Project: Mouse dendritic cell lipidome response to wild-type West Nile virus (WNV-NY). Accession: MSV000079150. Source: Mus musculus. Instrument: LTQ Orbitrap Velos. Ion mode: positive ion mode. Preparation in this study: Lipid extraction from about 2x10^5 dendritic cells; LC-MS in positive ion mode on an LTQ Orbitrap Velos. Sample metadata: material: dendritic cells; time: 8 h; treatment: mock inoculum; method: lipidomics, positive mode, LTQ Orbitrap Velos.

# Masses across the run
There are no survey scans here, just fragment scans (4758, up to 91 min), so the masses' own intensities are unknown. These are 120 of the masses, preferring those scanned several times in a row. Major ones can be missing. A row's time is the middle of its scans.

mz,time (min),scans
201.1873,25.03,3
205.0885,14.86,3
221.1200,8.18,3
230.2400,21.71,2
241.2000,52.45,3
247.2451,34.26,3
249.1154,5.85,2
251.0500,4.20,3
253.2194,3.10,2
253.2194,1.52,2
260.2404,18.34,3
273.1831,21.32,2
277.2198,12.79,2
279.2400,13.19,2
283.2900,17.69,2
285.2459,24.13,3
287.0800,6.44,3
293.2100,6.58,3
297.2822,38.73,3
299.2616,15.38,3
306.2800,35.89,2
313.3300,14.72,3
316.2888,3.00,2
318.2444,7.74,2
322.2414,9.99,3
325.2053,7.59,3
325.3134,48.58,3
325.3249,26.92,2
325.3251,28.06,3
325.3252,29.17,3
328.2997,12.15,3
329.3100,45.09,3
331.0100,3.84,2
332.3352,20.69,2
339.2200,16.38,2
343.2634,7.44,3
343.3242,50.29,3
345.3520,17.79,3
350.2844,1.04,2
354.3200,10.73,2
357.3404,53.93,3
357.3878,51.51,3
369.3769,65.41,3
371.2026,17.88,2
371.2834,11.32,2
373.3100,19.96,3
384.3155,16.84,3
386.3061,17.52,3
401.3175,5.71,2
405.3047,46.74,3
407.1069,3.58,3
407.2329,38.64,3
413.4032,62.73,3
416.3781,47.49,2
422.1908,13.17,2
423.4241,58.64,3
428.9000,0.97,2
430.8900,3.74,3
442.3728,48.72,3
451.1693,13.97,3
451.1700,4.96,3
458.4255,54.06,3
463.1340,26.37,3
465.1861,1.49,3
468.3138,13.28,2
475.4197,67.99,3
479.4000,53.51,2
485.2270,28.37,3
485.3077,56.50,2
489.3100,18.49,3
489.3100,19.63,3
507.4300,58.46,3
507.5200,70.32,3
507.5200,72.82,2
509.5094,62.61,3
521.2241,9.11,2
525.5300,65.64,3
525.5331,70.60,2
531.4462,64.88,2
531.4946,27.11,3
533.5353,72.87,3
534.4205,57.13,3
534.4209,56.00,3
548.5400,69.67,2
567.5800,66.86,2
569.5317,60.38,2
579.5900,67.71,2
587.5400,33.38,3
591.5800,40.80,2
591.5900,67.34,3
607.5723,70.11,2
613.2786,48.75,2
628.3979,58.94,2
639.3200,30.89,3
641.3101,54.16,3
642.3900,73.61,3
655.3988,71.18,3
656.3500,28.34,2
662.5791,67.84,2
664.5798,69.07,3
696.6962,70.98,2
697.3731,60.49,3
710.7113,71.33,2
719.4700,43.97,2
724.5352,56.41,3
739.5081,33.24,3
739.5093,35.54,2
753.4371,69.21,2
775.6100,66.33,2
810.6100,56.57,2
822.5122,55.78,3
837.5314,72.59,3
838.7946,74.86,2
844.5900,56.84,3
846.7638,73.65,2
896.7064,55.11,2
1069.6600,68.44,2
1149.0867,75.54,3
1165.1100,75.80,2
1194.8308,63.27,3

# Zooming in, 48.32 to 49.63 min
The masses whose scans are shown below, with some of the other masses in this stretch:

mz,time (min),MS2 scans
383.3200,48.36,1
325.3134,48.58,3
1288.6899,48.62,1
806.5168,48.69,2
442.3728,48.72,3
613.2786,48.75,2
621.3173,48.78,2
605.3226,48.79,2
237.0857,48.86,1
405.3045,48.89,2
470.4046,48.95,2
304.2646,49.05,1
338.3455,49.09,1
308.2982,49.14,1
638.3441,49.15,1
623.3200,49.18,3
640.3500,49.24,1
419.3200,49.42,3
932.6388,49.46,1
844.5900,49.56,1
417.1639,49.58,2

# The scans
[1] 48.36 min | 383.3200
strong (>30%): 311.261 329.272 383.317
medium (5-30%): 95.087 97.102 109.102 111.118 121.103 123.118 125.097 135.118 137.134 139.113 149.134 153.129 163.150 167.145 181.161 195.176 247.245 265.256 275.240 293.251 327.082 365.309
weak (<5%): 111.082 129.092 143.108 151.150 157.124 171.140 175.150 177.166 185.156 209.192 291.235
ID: Composition C23H43O4+; not identified further. Confidence 0.98.
Fragment ions: m/z 95.087 C7H11+; m/z 97.102 C7H13+; m/z 109.102 C8H13+; m/z 111.118 C8H15+; m/z 121.103 C9H13+; m/z 123.118 C9H15+; m/z 125.097 C8H13O+; m/z 135.118 C10H15+; m/z 137.134 C10H17+; m/z 139.113 C9H15O+; m/z 149.134 C11H17+; m/z 153.129 C10H17O+; m/z 157.124 C9H17O2+; m/z 163.150 C12H19+; m/z 167.145 C11H19O+; m/z 177.166 C13H21+; m/z 181.161 C12H21O+; m/z 195.176 C13H23O+; m/z 209.192 C14H25O+; m/z 247.245 C18H31+; m/z 265.256 C18H33O+; m/z 293.251 C19H33O2+ (C4H10O2 lost); m/z 311.261 C19H35O3+ (C4H8O lost); m/z 329.272 C19H37O4+ (C4H6 lost); m/z 365.309 C23H41O3+ (H2O lost); m/z 383.317 C23H43O4+ precursor

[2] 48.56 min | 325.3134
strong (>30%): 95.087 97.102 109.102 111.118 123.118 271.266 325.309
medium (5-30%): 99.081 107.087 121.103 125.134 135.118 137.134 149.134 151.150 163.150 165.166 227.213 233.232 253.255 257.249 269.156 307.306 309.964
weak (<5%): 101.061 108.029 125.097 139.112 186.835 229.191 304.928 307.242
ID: Composition C21H41O2+; not identified further. Confidence 0.94.
Fragment ions: m/z 95.087 C7H11+; m/z 97.102 C7H13+; m/z 99.081 C6H11O+; m/z 101.061 C5H9O2+; m/z 107.087 C8H11+; m/z 109.102 C8H13+; m/z 111.118 C8H15+; m/z 121.103 C9H13+; m/z 123.118 C9H15+; m/z 125.097 C8H13O+; m/z 125.134 C9H17+; m/z 135.118 C10H15+; m/z 137.134 C10H17+; m/z 139.112 C9H15O+; m/z 149.134 C11H17+; m/z 151.150 C11H19+; m/z 163.150 C12H19+; m/z 165.166 C12H21+; m/z 253.255 C17H33O+ (C4H8O lost); m/z 257.249 C16H33O2+ (C5H8 lost); m/z 271.266 C17H35O2+ (C4H6 lost); m/z 307.306 C21H39O+ (H2O lost)
Chance of each structure: cyclobutyl heptadecanoate, CCCCCCCCCCCCCCCCC(=O)OC1CCC1 as [M+H]+ (0.18); CCCCCCCCCCCCCCCCC(=O)OC(C)C(C)O as [M+H-H2O]+ (0.03); none of these (0.79)

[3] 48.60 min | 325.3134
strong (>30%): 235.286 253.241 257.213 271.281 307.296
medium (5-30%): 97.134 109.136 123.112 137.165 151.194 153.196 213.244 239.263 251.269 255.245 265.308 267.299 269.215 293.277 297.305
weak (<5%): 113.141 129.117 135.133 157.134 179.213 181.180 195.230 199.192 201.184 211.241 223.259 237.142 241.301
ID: Composition C21H41O2+; not identified further. This scan alone may not settle the call. Some main peaks are unassigned, so the spectrum may be mixed.

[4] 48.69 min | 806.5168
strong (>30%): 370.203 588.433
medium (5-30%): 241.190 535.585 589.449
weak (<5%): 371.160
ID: Likely formula C48H69N3O6 ([M+Na]+, ion C48H69N3NaO6+). Confidence 0.75. Class: Benzene and substituted derivatives. This scan alone may not settle the call.
Fragment ions: m/z 241.190 C11H26N2NaO2+

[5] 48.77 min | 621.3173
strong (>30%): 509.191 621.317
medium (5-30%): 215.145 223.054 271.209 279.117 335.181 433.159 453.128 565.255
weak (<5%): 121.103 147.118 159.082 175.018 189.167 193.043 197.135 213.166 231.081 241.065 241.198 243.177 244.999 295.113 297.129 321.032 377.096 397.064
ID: Likely formula C33H50O7P2 ([M+H]+, ion C33H51O7P2+). Confidence 0.96. Class: Benzene and substituted derivatives.
Fragment ions: m/z 147.118 C11H15+; m/z 159.082 C11H11O+; m/z 213.166 C16H21+; m/z 215.145 C15H19O+; m/z 241.198 C18H25+; m/z 243.177 C17H23O+; m/z 271.209 C19H27O+; m/z 377.096 C15H23O7P2+; m/z 433.159 C19H31O7P2+; m/z 453.128 C21H27O7P2+; m/z 509.191 C25H35O7P2+; m/z 565.255 C29H43O7P2+ (C4H8 lost); m/z 621.317 C33H51O7P2+ precursor

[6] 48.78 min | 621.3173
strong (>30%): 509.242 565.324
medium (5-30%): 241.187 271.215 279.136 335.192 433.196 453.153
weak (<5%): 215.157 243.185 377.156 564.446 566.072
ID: Likely formula C33H50O7P2 ([M+H]+, ion C33H51O7P2+). This scan alone may not settle the call. Confidence 0.89.
Fragment ions: m/z 433.196 C20H35O6P2+; m/z 509.242 C30H39O3P2+; m/z 565.324 C31H51O5P2+ (C2O2 lost)
Chance of each structure for C33H50O7P2 [M+H]+: CC(C)(C)c1ccc(OP2OCC3(CO2)COP(=O)(Oc2ccc(C(C)(C)C)cc2C(C)(C)C)OC3)c(C(C)(C)C)c1 (0.29); CC(C)(C)c1ccc(OP2(=O)OCC3(CO2)COP(=O)(c2ccc(C(C)(C)C)cc2C(C)(C)C)OC3)c(C(C)(C)C)c1 (in silico) (0.03); none of these (0.68)

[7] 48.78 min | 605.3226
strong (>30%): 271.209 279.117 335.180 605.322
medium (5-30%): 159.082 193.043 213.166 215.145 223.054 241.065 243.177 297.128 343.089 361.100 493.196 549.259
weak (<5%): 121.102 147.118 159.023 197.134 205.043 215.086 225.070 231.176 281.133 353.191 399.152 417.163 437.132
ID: [M+H]+ of C33H50O6P2: Bis (2,4-di-tert-butylphenyl) pentaerythritol diphosphite, CC(C)(C)c1ccc(OP2OCC3(CO2)COP(Oc2ccc(C(C)(C)C)cc2C(C)(C)C)OC3)c(C(C)(C)C)c1, or an isomer much like it. Confidence 0.91. Class: Benzene and substituted derivatives.
Fragment ions: m/z 159.082 C11H11O+; m/z 213.166 C16H21+; m/z 215.145 C15H19O+; m/z 243.177 C17H23O+; m/z 271.209 C19H27O+; m/z 343.089 C15H21O5P2+; m/z 361.100 C15H23O6P2+; m/z 399.152 C19H29O5P2+; m/z 417.163 C19H31O6P2+; m/z 493.196 C25H35O6P2+; m/z 549.259 C29H43O6P2+ (C4H8 lost); m/z 605.322 C33H51O6P2+ precursor
Chance of each structure for C33H50O6P2 [M+H]+: Bis (2,4-di-tert-butylphenyl) pentaerythritol diphosphite, CC(C)(C)c1ccc(OP2OCC3(CO2)COP(Oc2ccc(C(C)(C)C)cc2C(C)(C)C)OC3)c(C(C)(C)C)c1 (0.41); none of these (0.59)

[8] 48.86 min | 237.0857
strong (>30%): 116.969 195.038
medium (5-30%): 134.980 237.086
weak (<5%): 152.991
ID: Probably not a sample metabolite as such: calcium adduct ion, CaC8H21O3S+. Confidence 0.93.

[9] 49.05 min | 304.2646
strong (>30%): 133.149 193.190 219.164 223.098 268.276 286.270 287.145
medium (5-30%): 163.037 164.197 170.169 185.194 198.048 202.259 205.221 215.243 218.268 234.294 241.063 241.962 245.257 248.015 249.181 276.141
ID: Composition C18H35NNaO+; not identified further. Another ion of the same compound would help confirm this. Some main peaks are unassigned, so the spectrum may be mixed.

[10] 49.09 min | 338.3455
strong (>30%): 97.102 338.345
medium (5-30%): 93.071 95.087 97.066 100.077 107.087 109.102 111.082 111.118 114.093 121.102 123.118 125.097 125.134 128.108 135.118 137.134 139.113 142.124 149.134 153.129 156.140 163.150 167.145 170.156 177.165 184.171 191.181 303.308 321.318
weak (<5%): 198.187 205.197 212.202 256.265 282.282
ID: [M+H]+ of FA 22:1 amide, C22H43NO. Confidence 0.97.
Fragment ions: m/z 93.071 C7H9+; m/z 95.087 C7H11+; m/z 97.066 C6H9O+; m/z 97.102 C7H13+; m/z 100.077 C5H10NO+; m/z 107.087 C8H11+; m/z 109.102 C8H13+; m/z 111.082 C7H11O+; m/z 111.118 C8H15+; m/z 114.093 C6H12NO+; m/z 121.102 C9H13+; m/z 123.118 C9H15+; m/z 125.097 C8H13O+; m/z 125.134 C9H17+; m/z 128.108 C7H14NO+; m/z 135.118 C10H15+; m/z 137.134 C10H17+; m/z 139.113 C9H15O+; m/z 142.124 C8H16NO+; m/z 149.134 C11H17+; m/z 153.129 C10H17O+; m/z 156.140 C9H18NO+; m/z 163.150 C12H19+; m/z 167.145 C11H19O+; m/z 170.156 C10H20NO+; m/z 177.165 C13H21+; m/z 184.171 C11H22NO+; m/z 198.187 C12H24NO+; m/z 212.202 C13H26NO+; m/z 256.265 C16H34NO+ (C6H10 lost); m/z 282.282 C18H36NO+ (C4H8 lost); m/z 303.308 C22H39+ (H2O + NH3 lost); m/z 321.318 C22H41O+ (NH3 lost); m/z 338.345 C22H44NO+ precursor

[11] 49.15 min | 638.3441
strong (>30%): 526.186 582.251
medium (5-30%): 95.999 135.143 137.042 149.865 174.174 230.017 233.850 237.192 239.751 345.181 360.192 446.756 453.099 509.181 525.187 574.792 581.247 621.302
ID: Best ion formula, uncertain: C33H54NO7P2+. Another ion of the same compound would help confirm this. Some main peaks are unassigned, so the spectrum may be mixed.

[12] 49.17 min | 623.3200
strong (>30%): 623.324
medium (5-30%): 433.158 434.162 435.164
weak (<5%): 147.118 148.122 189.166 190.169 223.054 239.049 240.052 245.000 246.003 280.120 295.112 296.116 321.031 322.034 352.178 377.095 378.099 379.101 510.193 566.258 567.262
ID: Best ion formula, uncertain: C33H51O7P2+. What was isolated is the M+2 isotope of that ion.

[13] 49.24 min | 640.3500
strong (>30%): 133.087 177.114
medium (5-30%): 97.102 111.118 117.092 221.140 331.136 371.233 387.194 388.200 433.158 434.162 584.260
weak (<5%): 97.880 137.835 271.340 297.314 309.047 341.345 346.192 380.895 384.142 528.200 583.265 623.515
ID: By mass alone: 111.118 C8H15+, 97.102 C7H13+.

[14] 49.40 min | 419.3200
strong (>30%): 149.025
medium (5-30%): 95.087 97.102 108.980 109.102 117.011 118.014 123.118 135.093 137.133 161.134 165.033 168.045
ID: Best ion formula, uncertain: C26H43O4+. Confidence 0.55.
Fragment ions: m/z 95.087 C7H11+; m/z 97.102 C7H13+; m/z 109.102 C8H13+; m/z 123.118 C9H15+; m/z 137.133 C10H17+; m/z 149.025 C8H5O3+; m/z 161.134 C12H17+

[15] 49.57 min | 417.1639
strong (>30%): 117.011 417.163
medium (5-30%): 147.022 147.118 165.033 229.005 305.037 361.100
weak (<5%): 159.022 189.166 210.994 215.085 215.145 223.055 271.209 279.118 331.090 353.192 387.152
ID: Tentatively CC(C)(C)c1ccc(OP2OCC3(COP(O)OC3)CO2)c(C(C)(C)C)c1 or a related isomer (C19H30O6P2, [M+H]+). Confidence 0.52.
Fragment ions: m/z 147.022 C5H8O3P+; m/z 147.118 C11H15+; m/z 159.022 C6H8O3P+; m/z 210.994 C5H9O5P2+; m/z 305.037 C11H15O6P2+; m/z 331.090 C14H21O5P2+ (C5H10O lost); m/z 361.100 C15H23O6P2+ (C4H8 lost); m/z 387.152 C18H29O5P2+ (CH2O lost); m/z 417.163 C19H31O6P2+ precursor
Chance of each structure for C19H30O6P2 [M+H]+: CC(C)(C)c1ccc(OP2OCC3(COP(O)OC3)CO2)c(C(C)(C)C)c1 (0.35); CC(C)(C)c1cccc(C(C)(C)C)c1OP1OCC2(COP(O)OC2)CO1 (in silico) (0.03); none of these (0.62)

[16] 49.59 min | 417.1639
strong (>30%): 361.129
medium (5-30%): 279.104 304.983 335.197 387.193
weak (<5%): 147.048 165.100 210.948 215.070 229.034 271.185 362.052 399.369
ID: Composition C19H31O6P2+; not identified further. This scan alone may not settle the call. Some main peaks are unassigned, so the spectrum may be mixed.

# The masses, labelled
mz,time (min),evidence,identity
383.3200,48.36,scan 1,C23H43O4+
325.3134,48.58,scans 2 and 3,C21H41O2+
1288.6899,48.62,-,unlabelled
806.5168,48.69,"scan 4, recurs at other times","probably C48H69N3O6 [M+Na]+ (perhaps background, or a peak's tail)"
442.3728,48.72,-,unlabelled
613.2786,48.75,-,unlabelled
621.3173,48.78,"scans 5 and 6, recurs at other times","probably C33H50O7P2 [M+H]+ (perhaps background, or a peak's tail)"
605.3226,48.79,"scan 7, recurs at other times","Bis (2,4-di-tert-butylphenyl) pentaerythritol diphosphite or an isomer, C33H50O6P2 [M+H]+, usually a lab contaminant (perhaps background, or a peak's tail)"
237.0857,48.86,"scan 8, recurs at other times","probably a calcium adduct ion (perhaps background, or a peak's tail)"
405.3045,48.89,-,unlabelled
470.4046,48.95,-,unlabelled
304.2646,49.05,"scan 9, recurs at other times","probably C18H35NNaO+ (the spectrum may be mixed) (perhaps background, or a peak's tail)"
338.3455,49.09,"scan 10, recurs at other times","FA 22:1 amide, C22H43NO [M+H]+, usually a lab contaminant (perhaps background, or a peak's tail)"
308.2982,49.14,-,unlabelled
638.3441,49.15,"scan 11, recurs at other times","tentatively C33H54NO7P2+ (the spectrum may be mixed) (perhaps background, or a peak's tail)"
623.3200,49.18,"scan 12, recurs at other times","perhaps an isotope peak of C33H51O7P2+ (perhaps background, or a peak's tail)"
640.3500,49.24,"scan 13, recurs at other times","unlabelled (perhaps background, or a peak's tail)"
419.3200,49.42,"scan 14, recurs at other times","tentatively C26H43O4+ (perhaps background, or a peak's tail)"
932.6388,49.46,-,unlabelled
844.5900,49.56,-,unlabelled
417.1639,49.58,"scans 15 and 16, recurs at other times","tentatively CC(C)(C)c1ccc(OP2OCC3(COP(O)OC3)CO2)c(C(C)(C)C)c1 or an isomer, C19H30O6P2 [M+H]+, usually a lab contaminant (perhaps background, or a peak's tail)"